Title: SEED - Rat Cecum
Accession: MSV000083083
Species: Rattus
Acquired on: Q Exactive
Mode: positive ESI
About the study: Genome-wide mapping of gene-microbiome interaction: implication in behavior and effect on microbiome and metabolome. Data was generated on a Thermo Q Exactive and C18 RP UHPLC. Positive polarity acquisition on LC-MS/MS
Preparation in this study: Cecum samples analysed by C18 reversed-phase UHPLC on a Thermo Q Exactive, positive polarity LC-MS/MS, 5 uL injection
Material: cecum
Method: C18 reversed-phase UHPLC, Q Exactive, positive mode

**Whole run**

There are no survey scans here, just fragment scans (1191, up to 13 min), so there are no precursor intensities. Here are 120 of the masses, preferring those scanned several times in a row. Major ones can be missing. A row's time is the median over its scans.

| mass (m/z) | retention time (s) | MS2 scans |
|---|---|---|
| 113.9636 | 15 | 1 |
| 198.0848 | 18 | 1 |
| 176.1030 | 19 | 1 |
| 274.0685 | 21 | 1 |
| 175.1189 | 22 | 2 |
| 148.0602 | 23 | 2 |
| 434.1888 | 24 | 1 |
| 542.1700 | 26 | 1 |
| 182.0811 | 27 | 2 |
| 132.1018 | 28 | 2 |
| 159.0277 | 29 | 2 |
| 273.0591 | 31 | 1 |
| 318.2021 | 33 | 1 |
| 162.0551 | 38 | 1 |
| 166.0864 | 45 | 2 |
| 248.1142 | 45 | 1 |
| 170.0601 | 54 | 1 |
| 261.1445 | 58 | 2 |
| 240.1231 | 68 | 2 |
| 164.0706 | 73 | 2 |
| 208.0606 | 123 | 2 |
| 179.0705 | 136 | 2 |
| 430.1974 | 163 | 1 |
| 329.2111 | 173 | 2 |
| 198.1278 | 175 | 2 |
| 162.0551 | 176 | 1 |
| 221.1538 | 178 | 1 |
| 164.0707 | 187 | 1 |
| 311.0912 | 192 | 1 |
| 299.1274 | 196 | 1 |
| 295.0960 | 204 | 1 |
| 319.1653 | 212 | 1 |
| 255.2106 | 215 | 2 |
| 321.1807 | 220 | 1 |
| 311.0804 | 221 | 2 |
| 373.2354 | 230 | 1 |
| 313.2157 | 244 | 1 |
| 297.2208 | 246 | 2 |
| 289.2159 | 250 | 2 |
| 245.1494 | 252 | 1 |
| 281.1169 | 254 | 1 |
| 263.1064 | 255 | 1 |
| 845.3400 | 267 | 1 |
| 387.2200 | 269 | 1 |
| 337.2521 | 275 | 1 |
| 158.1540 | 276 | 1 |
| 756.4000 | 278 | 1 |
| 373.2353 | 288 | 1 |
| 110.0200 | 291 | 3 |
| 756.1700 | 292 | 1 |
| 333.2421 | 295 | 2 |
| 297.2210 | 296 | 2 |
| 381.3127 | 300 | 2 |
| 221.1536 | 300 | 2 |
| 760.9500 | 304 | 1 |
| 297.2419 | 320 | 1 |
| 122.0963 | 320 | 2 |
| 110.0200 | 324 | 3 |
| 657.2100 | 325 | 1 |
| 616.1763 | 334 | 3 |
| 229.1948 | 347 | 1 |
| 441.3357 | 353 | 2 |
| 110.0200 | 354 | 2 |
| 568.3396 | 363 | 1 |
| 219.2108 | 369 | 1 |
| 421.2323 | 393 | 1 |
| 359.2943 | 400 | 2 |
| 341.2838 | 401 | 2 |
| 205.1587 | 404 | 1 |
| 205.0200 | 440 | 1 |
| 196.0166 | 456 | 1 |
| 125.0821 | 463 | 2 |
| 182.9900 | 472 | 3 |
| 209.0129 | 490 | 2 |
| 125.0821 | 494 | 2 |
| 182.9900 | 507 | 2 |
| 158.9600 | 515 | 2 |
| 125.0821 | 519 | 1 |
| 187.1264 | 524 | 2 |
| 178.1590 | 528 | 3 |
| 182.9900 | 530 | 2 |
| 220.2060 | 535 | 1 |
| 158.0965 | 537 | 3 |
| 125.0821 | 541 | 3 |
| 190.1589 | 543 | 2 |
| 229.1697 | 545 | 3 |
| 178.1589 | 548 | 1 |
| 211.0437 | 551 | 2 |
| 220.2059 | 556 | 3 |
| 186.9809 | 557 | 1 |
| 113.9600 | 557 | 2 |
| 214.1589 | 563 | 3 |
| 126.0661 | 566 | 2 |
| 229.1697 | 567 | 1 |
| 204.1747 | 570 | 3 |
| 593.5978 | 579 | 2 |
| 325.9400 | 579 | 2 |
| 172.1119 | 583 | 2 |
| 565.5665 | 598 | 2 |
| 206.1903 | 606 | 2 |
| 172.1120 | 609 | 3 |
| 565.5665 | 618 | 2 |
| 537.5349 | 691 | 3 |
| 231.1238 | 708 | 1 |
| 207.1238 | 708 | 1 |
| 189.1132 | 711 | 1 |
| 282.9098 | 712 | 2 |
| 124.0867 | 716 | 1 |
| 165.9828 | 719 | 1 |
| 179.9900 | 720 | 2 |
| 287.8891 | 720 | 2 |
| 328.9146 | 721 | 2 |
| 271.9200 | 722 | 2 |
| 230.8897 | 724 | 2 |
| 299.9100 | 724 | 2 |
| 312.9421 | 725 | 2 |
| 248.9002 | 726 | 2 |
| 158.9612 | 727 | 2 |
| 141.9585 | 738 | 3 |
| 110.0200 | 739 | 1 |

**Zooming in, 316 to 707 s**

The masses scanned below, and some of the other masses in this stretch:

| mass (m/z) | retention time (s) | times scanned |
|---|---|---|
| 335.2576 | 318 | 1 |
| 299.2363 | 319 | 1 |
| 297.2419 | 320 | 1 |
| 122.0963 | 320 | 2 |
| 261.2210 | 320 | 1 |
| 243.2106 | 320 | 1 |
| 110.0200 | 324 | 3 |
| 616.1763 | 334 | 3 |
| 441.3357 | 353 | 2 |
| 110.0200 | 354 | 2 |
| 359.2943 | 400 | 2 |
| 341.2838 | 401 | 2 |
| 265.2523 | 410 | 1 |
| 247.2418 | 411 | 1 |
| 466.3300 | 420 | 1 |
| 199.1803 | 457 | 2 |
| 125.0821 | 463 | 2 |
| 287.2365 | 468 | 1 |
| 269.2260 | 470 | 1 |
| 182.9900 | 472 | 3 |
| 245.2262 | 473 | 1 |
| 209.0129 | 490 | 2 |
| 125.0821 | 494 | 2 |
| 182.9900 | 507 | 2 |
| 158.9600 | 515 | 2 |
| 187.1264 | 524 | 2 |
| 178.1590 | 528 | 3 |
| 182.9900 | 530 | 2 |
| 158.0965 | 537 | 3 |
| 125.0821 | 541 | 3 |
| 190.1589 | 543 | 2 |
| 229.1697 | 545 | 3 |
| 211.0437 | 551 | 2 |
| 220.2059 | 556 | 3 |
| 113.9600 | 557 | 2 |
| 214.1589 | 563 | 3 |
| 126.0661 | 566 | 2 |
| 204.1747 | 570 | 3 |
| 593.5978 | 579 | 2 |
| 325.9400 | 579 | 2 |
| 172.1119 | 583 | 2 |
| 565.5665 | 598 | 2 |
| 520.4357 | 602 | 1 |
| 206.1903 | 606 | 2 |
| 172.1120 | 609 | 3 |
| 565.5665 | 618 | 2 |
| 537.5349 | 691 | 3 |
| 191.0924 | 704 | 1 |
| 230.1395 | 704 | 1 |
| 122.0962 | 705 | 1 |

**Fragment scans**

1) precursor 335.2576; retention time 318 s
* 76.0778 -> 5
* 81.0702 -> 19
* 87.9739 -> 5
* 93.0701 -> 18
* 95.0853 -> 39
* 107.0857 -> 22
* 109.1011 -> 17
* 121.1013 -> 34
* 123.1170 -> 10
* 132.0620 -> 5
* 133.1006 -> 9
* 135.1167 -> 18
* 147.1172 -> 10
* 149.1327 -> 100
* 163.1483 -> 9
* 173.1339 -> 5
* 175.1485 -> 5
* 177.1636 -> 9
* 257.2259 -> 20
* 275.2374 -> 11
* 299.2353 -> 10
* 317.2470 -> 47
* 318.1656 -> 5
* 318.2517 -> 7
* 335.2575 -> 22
The ion is C21H35O3+. Estimated probability 0.99.
Annotated peaks: m/z 81.0702 C6H9+; m/z 93.0701 C7H9+; m/z 95.0853 C7H11+; m/z 107.0857 C8H11+; m/z 109.1011 C8H13+; m/z 121.1013 C9H13+; m/z 123.1170 C9H15+; m/z 133.1006 C10H13+; m/z 135.1167 C10H15+; m/z 147.1172 C11H15+; m/z 149.1327 C11H17+; m/z 163.1483 C12H19+; m/z 175.1485 C13H19+; m/z 177.1636 C13H21+; m/z 257.2259 C19H29+; m/z 275.2374 C19H31O+; m/z 317.2470 C21H33O2+; m/z 335.2575 precursor

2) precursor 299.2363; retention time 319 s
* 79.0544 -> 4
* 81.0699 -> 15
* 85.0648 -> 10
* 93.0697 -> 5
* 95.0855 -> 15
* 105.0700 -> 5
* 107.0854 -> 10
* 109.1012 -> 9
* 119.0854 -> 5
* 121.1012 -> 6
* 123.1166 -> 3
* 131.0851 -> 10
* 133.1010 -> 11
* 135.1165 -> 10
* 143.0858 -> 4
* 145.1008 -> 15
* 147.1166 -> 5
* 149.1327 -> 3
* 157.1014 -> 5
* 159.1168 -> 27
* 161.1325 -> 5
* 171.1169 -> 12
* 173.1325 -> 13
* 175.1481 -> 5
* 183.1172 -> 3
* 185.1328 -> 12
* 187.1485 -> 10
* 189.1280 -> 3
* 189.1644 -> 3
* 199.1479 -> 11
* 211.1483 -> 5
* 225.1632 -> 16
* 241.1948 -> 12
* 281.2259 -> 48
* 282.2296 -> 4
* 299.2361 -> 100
The ion is C21H31O+. Estimated probability 1.00. Likely class: Steroids and steroid derivatives.
Annotated peaks: m/z 79.0544 C6H7+; m/z 81.0699 C6H9+; m/z 85.0648 C5H9O+; m/z 93.0697 C7H9+; m/z 95.0855 C7H11+; m/z 105.0700 C8H9+; m/z 107.0854 C8H11+; m/z 109.1012 C8H13+; m/z 119.0854 C9H11+; m/z 121.1012 C9H13+; m/z 123.1166 C9H15+; m/z 131.0851 C10H11+; m/z 133.1010 C10H13+; m/z 135.1165 C10H15+; m/z 143.0858 C11H11+; m/z 145.1008 C11H13+; m/z 147.1166 C11H15+; m/z 149.1327 C11H17+; m/z 157.1014 C12H13+; m/z 159.1168 C12H15+; m/z 161.1325 C12H17+; m/z 171.1169 C13H15+; m/z 173.1325 C13H17+; m/z 175.1481 C13H19+; m/z 183.1172 C14H15+; m/z 185.1328 C14H17+; m/z 187.1485 C14H19+; m/z 189.1280 C13H17O+; m/z 189.1644 C14H21+; m/z 199.1479 C15H19+; m/z 211.1483 C16H19+; m/z 225.1632 C17H21+; m/z 241.1948 C18H25+; m/z 281.2259 C21H29+; m/z 299.2361 precursor

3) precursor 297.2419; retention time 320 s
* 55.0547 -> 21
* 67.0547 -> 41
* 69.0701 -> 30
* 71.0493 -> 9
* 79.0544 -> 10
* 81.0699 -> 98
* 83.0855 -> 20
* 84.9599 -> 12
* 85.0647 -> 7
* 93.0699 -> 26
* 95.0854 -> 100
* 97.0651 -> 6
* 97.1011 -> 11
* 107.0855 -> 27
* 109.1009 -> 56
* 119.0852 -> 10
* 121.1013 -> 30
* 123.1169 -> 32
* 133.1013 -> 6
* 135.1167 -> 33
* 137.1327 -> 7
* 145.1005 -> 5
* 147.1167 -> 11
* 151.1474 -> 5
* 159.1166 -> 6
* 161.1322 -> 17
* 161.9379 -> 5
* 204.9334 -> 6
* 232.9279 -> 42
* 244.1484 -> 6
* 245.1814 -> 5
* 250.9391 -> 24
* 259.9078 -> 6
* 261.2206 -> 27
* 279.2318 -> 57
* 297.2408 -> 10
The ion is C18H33O3+. Estimated probability 1.00.
Annotated peaks: m/z 55.0547 C4H7+; m/z 67.0547 C5H7+; m/z 69.0701 C5H9+; m/z 71.0493 C4H7O+; m/z 79.0544 C6H7+; m/z 81.0699 C6H9+; m/z 83.0855 C6H11+; m/z 85.0647 C5H9O+; m/z 93.0699 C7H9+; m/z 95.0854 C7H11+; m/z 97.0651 C6H9O+; m/z 97.1011 C7H13+; m/z 107.0855 C8H11+; m/z 109.1009 C8H13+; m/z 119.0852 C9H11+; m/z 121.1013 C9H13+; m/z 123.1169 C9H15+; m/z 133.1013 C10H13+; m/z 135.1167 C10H15+; m/z 137.1327 C10H17+; m/z 145.1005 C11H13+; m/z 147.1167 C11H15+; m/z 151.1474 C11H19+; m/z 159.1166 C12H15+; m/z 161.1322 C12H17+; m/z 261.2206 C18H29O+; m/z 279.2318 C18H31O2+; m/z 297.2408 precursor

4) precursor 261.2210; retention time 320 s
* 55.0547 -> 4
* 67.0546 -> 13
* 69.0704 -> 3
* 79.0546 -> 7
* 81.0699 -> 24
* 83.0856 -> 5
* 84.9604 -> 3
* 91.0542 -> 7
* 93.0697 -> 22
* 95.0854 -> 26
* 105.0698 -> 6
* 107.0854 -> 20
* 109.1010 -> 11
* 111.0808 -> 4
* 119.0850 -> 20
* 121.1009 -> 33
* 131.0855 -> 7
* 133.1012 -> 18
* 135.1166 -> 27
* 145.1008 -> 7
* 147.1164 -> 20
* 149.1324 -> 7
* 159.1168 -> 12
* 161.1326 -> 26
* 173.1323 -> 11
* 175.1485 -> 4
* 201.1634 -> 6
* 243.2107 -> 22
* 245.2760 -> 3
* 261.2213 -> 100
The ion is C18H29O+. Estimated probability 1.00.
Annotated peaks: m/z 55.0547 C4H7+; m/z 67.0546 C5H7+; m/z 69.0704 C5H9+; m/z 79.0546 C6H7+; m/z 81.0699 C6H9+; m/z 83.0856 C6H11+; m/z 91.0542 C7H7+; m/z 93.0697 C7H9+; m/z 95.0854 C7H11+; m/z 105.0698 C8H9+; m/z 107.0854 C8H11+; m/z 109.1010 C8H13+; m/z 111.0808 C7H11O+; m/z 119.0850 C9H11+; m/z 121.1009 C9H13+; m/z 131.0855 C10H11+; m/z 133.1012 C10H13+; m/z 135.1166 C10H15+; m/z 145.1008 C11H13+; m/z 147.1164 C11H15+; m/z 149.1324 C11H17+; m/z 159.1168 C12H15+; m/z 161.1326 C12H17+; m/z 173.1323 C13H17+; m/z 175.1485 C13H19+; m/z 201.1634 C15H21+; m/z 243.2107 C18H27+; m/z 261.2213 precursor

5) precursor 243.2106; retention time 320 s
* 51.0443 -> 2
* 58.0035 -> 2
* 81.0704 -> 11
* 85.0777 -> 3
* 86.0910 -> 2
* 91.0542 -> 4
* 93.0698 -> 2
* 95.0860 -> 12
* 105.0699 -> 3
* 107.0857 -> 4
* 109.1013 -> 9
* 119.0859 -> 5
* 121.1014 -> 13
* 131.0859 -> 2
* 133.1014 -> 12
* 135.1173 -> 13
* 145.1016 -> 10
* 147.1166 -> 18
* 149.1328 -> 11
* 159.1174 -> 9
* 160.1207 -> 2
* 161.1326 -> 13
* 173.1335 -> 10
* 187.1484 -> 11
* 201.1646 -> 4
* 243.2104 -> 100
The ion is C18H27+. Estimated probability 1.00.
Annotated peaks: m/z 81.0704 C6H9+; m/z 91.0542 C7H7+; m/z 93.0698 C7H9+; m/z 95.0860 C7H11+; m/z 105.0699 C8H9+; m/z 107.0857 C8H11+; m/z 109.1013 C8H13+; m/z 119.0859 C9H11+; m/z 121.1014 C9H13+; m/z 131.0859 C10H11+; m/z 133.1014 C10H13+; m/z 135.1173 C10H15+; m/z 145.1016 C11H13+; m/z 147.1166 C11H15+; m/z 149.1328 C11H17+; m/z 159.1174 C12H15+; m/z 161.1326 C12H17+; m/z 187.1484 C14H19+; m/z 201.1646 C15H21+; m/z 243.2104 precursor

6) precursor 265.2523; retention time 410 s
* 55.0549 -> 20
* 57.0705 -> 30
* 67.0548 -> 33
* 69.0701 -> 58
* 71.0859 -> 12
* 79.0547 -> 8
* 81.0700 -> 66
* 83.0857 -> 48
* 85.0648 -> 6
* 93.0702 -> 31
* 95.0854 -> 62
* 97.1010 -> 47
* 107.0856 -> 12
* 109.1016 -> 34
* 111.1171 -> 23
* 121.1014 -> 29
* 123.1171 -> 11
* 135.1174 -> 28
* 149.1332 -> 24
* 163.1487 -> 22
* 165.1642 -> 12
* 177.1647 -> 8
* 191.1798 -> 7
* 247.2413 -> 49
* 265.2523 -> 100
[M+H-H2O]+ of FA 18:1, C18H34O2; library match, given at the level the spectrum supports. Double-bond position and branching are not determined. (fatty acid).
Annotated peaks: m/z 55.0549 C4H7+; m/z 57.0705 C4H9+; m/z 67.0548 C5H7+; m/z 69.0701 C5H9+; m/z 71.0859 C5H11+; m/z 79.0547 C6H7+; m/z 81.0700 C6H9+; m/z 83.0857 C6H11+; m/z 85.0648 C5H9O+; m/z 93.0702 C7H9+; m/z 95.0854 C7H11+; m/z 97.1010 C7H13+; m/z 107.0856 C8H11+; m/z 109.1016 C8H13+; m/z 111.1171 C8H15+; m/z 121.1014 C9H13+; m/z 123.1171 C9H15+; m/z 135.1174 C10H15+; m/z 149.1332 C11H17+; m/z 163.1487 C12H19+; m/z 165.1642 C12H21+; m/z 177.1647 C13H21+; m/z 191.1798 C14H23+; m/z 247.2413 C18H31+; m/z 265.2523 precursor

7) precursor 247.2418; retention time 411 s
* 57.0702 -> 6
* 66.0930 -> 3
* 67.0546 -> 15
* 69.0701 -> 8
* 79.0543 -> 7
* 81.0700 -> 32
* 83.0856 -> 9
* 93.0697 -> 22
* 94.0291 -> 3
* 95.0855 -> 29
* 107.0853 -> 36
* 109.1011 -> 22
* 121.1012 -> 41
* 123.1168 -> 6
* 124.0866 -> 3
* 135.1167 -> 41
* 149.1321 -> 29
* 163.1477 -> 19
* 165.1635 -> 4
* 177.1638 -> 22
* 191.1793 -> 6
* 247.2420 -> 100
Appears at about the same time as scan 6, and the two masses fit one molecule, C18H34O2, as [M+H-H2O]+ there and [M+H-2H2O]+ here. The ion is then C18H31+.
Annotated peaks: m/z 57.0702 C4H9+; m/z 67.0546 C5H7+; m/z 69.0701 C5H9+; m/z 79.0543 C6H7+; m/z 81.0700 C6H9+; m/z 83.0856 C6H11+; m/z 93.0697 C7H9+; m/z 95.0855 C7H11+; m/z 107.0853 C8H11+; m/z 109.1011 C8H13+; m/z 121.1012 C9H13+; m/z 123.1168 C9H15+; m/z 135.1167 C10H15+; m/z 149.1321 C11H17+; m/z 163.1477 C12H19+; m/z 165.1635 C12H21+; m/z 177.1638 C13H21+; m/z 191.1793 C14H23+; m/z 247.2420 precursor

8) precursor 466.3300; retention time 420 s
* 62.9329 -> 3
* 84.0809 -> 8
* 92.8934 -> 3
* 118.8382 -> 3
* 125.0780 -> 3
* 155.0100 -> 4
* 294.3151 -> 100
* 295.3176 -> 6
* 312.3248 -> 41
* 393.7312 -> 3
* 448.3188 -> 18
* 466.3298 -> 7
Ion C23H49NO6P+, likely [M+H]+ of C23H48NO6P; structure open. Estimated probability 0.96. Likely class: Glycerophospholipids.
Annotated peaks: m/z 84.0809 C5H10N+; m/z 155.0100 C3H8O5P+; m/z 294.3151 C20H40N+; m/z 312.3248 C20H42NO+; m/z 448.3188 C23H47NO5P+; m/z 466.3298 precursor

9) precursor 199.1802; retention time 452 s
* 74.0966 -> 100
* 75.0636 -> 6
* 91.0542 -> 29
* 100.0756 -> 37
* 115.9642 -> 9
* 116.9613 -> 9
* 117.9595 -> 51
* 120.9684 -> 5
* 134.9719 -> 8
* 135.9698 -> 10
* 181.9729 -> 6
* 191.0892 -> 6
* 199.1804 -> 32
Ion C11H23N2O+, likely [M+H]+ of C11H22N2O; structure open. Estimated probability 0.93. Likely class: Organic carbonic acids and derivatives.
Annotated peaks: m/z 74.0966 C4H12N+; m/z 91.0542 C7H7+; m/z 100.0756 C5H10NO+; m/z 199.1804 precursor
Possible structures for C11H22N2O [M+H]+ (probability): 3-cyclohexyl-1,1-diethylurea, CCN(CC)C(=O)NC1CCCCC1, p=0.38; something else, p=0.62

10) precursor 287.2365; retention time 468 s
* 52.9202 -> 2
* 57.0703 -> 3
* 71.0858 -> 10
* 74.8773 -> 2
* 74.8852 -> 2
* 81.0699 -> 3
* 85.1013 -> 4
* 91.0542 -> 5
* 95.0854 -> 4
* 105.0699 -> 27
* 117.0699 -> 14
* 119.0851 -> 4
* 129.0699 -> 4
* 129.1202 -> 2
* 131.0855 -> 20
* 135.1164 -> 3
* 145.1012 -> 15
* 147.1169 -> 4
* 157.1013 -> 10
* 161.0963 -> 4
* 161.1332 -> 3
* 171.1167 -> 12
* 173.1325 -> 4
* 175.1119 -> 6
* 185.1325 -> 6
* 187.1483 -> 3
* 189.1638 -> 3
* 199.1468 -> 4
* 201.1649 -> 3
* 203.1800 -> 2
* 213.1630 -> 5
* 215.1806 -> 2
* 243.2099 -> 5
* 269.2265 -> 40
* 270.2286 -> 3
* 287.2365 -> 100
The ion is C20H31O+. Estimated probability 1.00.
Annotated peaks: m/z 57.0703 C4H9+; m/z 71.0858 C5H11+; m/z 81.0699 C6H9+; m/z 85.1013 C6H13+; m/z 91.0542 C7H7+; m/z 95.0854 C7H11+; m/z 105.0699 C8H9+; m/z 117.0699 C9H9+; m/z 119.0851 C9H11+; m/z 129.0699 C10H9+; m/z 131.0855 C10H11+; m/z 135.1164 C10H15+; m/z 145.1012 C11H13+; m/z 147.1169 C11H15+; m/z 157.1013 C12H13+; m/z 161.0963 C11H13O+; m/z 161.1332 C12H17+; m/z 171.1167 C13H15+; m/z 173.1325 C13H17+; m/z 175.1119 C12H15O+; m/z 185.1325 C14H17+; m/z 187.1483 C14H19+; m/z 189.1638 C14H21+; m/z 203.1800 C15H23+; m/z 213.1630 C16H21+; m/z 243.2099 C18H27+; m/z 269.2265 C20H29+; m/z 287.2365 precursor

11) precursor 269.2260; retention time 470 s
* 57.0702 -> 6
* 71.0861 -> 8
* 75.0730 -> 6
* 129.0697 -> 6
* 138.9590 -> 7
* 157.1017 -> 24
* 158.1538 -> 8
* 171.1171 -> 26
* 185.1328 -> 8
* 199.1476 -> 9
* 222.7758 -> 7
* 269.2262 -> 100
The ion is C20H29+. Estimated probability 1.00.
Annotated peaks: m/z 57.0702 C4H9+; m/z 71.0861 C5H11+; m/z 129.0697 C10H9+; m/z 157.1017 C12H13+; m/z 171.1171 C13H15+; m/z 185.1328 C14H17+; m/z 199.1476 C15H19+; m/z 269.2262 precursor

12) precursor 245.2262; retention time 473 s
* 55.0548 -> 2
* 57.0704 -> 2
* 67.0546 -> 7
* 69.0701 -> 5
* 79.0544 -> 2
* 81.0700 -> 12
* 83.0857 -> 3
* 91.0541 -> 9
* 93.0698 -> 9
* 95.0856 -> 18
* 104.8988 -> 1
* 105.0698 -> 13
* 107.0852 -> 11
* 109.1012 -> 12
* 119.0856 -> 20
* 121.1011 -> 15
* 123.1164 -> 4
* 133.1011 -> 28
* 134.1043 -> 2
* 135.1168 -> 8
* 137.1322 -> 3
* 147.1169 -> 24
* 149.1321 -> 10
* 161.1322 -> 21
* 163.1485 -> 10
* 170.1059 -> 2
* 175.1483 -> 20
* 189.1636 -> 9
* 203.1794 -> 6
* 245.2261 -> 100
The ion is C18H29+. Estimated probability 1.00.
Annotated peaks: m/z 55.0548 C4H7+; m/z 57.0704 C4H9+; m/z 67.0546 C5H7+; m/z 69.0701 C5H9+; m/z 79.0544 C6H7+; m/z 81.0700 C6H9+; m/z 83.0857 C6H11+; m/z 91.0541 C7H7+; m/z 93.0698 C7H9+; m/z 95.0856 C7H11+; m/z 105.0698 C8H9+; m/z 107.0852 C8H11+; m/z 109.1012 C8H13+; m/z 119.0856 C9H11+; m/z 121.1011 C9H13+; m/z 123.1164 C9H15+; m/z 133.1011 C10H13+; m/z 135.1168 C10H15+; m/z 137.1322 C10H17+; m/z 147.1169 C11H15+; m/z 149.1321 C11H17+; m/z 161.1322 C12H17+; m/z 163.1485 C12H19+; m/z 175.1483 C13H19+; m/z 189.1636 C14H21+; m/z 203.1794 C15H23+; m/z 245.2261 precursor

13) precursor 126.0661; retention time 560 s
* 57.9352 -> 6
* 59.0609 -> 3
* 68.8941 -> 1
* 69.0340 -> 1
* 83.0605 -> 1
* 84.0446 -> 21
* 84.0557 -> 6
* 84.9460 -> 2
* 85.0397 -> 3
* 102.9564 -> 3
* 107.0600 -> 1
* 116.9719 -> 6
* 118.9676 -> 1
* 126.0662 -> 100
Ion C5H8N3O+, likely [M+H]+ of C5H7N3O; structure open. Estimated probability 0.99.
Annotated peaks: m/z 59.0609 C2H7N2+; m/z 83.0605 C4H7N2+; m/z 84.0446 C4H6NO+; m/z 84.0557 C3H6N3+; m/z 85.0397 C3H5N2O+; m/z 126.0662 precursor
Possible structures for C5H7N3O [M+H]+ (probability): 2-amino-4-hydroxy-6-methylpyrimidine, Cc1cc(O)nc(N)n1, p=0.48; something else, p=0.52

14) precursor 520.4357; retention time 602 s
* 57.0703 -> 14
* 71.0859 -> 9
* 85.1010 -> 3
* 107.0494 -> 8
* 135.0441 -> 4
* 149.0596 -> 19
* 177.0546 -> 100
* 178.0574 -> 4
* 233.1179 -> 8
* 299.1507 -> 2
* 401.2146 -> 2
Ion C32H58NO4+, likely [M+NH4]+ of C32H54O4; structure open. Estimated probability 0.98.
Annotated peaks: m/z 57.0703 C4H9+; m/z 71.0859 C5H11+; m/z 107.0494 C7H7O+; m/z 135.0441 C8H7O2+; m/z 149.0596 C9H9O2+; m/z 177.0546 C10H9O3+; m/z 233.1179 C14H17O3+

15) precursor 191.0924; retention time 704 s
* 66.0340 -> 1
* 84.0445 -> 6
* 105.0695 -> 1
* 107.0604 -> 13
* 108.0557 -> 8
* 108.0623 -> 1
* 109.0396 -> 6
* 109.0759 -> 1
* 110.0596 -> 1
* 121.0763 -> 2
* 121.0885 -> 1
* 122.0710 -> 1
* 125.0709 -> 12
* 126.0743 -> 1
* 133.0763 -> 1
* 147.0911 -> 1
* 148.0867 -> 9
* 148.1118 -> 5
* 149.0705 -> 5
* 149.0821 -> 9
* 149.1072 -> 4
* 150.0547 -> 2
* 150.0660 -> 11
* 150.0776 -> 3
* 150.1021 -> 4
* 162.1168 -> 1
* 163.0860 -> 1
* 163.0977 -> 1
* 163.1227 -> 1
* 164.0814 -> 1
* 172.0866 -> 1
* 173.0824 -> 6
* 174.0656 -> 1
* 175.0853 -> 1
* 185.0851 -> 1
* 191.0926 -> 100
The ion is C9H11N4O+. Estimated probability 1.00.
Annotated peaks: m/z 66.0340 C4H4N+; m/z 84.0445 C4H6NO+; m/z 107.0604 C6H7N2+; m/z 108.0557 C5H6N3+; m/z 109.0396 C5H5N2O+; m/z 109.0759 C6H9N2+; m/z 110.0596 C6H8NO+; m/z 121.0763 C7H9N2+; m/z 122.0710 C6H8N3+; m/z 125.0709 C6H9N2O+; m/z 133.0763 C8H9N2+; m/z 148.0867 C8H10N3+; m/z 149.0705 C8H9N2O+; m/z 149.0821 C7H9N4+; m/z 150.0660 C7H8N3O+; m/z 163.0977 C8H11N4+; m/z 164.0814 C8H10N3O+; m/z 173.0824 C9H9N4+; m/z 174.0656 C9H8N3O+; m/z 191.0926 precursor

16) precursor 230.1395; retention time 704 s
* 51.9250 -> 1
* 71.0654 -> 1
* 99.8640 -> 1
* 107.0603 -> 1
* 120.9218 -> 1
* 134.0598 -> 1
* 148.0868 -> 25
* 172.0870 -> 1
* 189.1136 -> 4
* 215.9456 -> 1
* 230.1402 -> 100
Ion C12H16N5+, likely [M+H]+ of C12H15N5; structure open. Estimated probability 0.92.
Annotated peaks: m/z 107.0603 C6H7N2+; m/z 148.0868 C8H10N3+; m/z 172.0870 C10H10N3+; m/z 189.1136 C10H13N4+; m/z 230.1402 precursor
Possible structures for C12H15N5 [M+H]+ (probability): Cc1cc(Nc2cc(C)nc(C)n2)nc(C)n1, p=0.32; something else, p=0.68

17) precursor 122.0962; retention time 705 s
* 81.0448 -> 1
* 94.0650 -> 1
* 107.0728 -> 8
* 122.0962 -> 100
Ion C8H12N+, likely [M+H]+ of C8H11N; structure open. Estimated probability 0.98.
Annotated peaks: m/z 94.0650 C6H8N+; m/z 107.0728 C7H9N+•; m/z 122.0962 precursor
Possible structures for C8H11N [M+H]+ (probability): N,N-Dimethylaniline, CN(C)c1ccccc1, p=0.44; 2,4,6-Trimethylpyridine, Cc1cc(C)nc(C)c1, p=0.08; 2-Ethyl-5-methylpyridine, CCc1ccc(C)cn1, p=0.07; something else, p=0.41

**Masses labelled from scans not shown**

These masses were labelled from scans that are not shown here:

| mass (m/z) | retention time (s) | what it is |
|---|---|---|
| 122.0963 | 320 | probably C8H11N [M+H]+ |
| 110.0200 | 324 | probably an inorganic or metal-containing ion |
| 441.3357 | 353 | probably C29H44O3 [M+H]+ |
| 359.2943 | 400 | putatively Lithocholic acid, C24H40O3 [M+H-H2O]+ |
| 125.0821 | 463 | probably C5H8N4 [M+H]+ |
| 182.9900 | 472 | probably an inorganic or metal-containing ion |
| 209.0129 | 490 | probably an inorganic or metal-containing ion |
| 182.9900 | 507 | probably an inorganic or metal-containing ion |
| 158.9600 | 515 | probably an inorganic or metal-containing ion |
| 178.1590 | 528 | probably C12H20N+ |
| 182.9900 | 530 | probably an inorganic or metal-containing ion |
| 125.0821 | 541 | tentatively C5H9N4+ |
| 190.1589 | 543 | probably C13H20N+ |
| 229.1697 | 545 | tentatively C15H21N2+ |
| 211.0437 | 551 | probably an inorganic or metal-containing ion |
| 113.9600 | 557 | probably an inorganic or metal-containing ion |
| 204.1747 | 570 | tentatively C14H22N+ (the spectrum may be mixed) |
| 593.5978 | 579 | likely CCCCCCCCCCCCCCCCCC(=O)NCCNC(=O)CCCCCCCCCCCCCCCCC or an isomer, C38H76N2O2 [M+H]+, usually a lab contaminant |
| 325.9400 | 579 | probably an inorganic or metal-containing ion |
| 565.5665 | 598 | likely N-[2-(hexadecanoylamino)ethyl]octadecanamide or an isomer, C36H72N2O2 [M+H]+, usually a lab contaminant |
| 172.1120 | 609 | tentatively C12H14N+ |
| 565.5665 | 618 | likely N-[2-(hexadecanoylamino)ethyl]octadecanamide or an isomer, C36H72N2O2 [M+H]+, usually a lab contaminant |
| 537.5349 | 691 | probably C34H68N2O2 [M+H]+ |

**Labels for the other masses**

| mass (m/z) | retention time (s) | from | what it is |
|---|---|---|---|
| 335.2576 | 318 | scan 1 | C21H35O3+ |
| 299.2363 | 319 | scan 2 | C21H31O+ |
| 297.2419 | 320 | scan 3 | C18H33O3+ |
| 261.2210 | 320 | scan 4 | C18H29O+ |
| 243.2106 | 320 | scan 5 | C18H27+ |
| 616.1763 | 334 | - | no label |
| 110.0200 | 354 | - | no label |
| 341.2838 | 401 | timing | probably [M+H-2H2O]+ of the molecule that gives 359.2943 (putatively Lithocholic acid) |
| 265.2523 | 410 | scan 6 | putatively FA 18:1, C18H34O2 [M+H-H2O]+ |
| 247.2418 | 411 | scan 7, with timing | probably [M+H-2H2O]+ of the molecule that gives 265.2523 (putatively FA 18:1) |
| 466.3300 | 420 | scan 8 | probably C23H48NO6P [M+H]+ |
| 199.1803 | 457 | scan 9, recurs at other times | probably C11H22N2O [M+H]+ (perhaps background, or a peak's tail) |
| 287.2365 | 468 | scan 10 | C20H31O+ |
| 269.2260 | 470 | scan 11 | C20H29+ |
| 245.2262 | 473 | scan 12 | C18H29+ |
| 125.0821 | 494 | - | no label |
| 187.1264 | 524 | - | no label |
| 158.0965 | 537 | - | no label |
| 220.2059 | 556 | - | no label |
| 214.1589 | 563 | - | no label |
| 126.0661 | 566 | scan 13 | probably C5H7N3O [M+H]+ |
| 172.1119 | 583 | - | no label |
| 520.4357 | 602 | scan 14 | probably C32H54O4 [M+NH4]+ |
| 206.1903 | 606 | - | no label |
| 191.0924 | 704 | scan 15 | C9H11N4O+ |
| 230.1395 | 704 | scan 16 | probably C12H15N5 [M+H]+ |
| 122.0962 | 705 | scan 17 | probably C8H11N [M+H]+ |

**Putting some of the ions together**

- At 400 s, 2 masses probably come from one molecule, putatively Lithocholic acid (C24H40O3): 359.2943 [M+H-H2O]+ and 341.2838 [M+H-2H2O]+.
- At 410 s, 2 masses probably come from one molecule, putatively FA 18:1 (C18H34O2): 265.2523 [M+H-H2O]+ and 247.2418 [M+H-2H2O]+.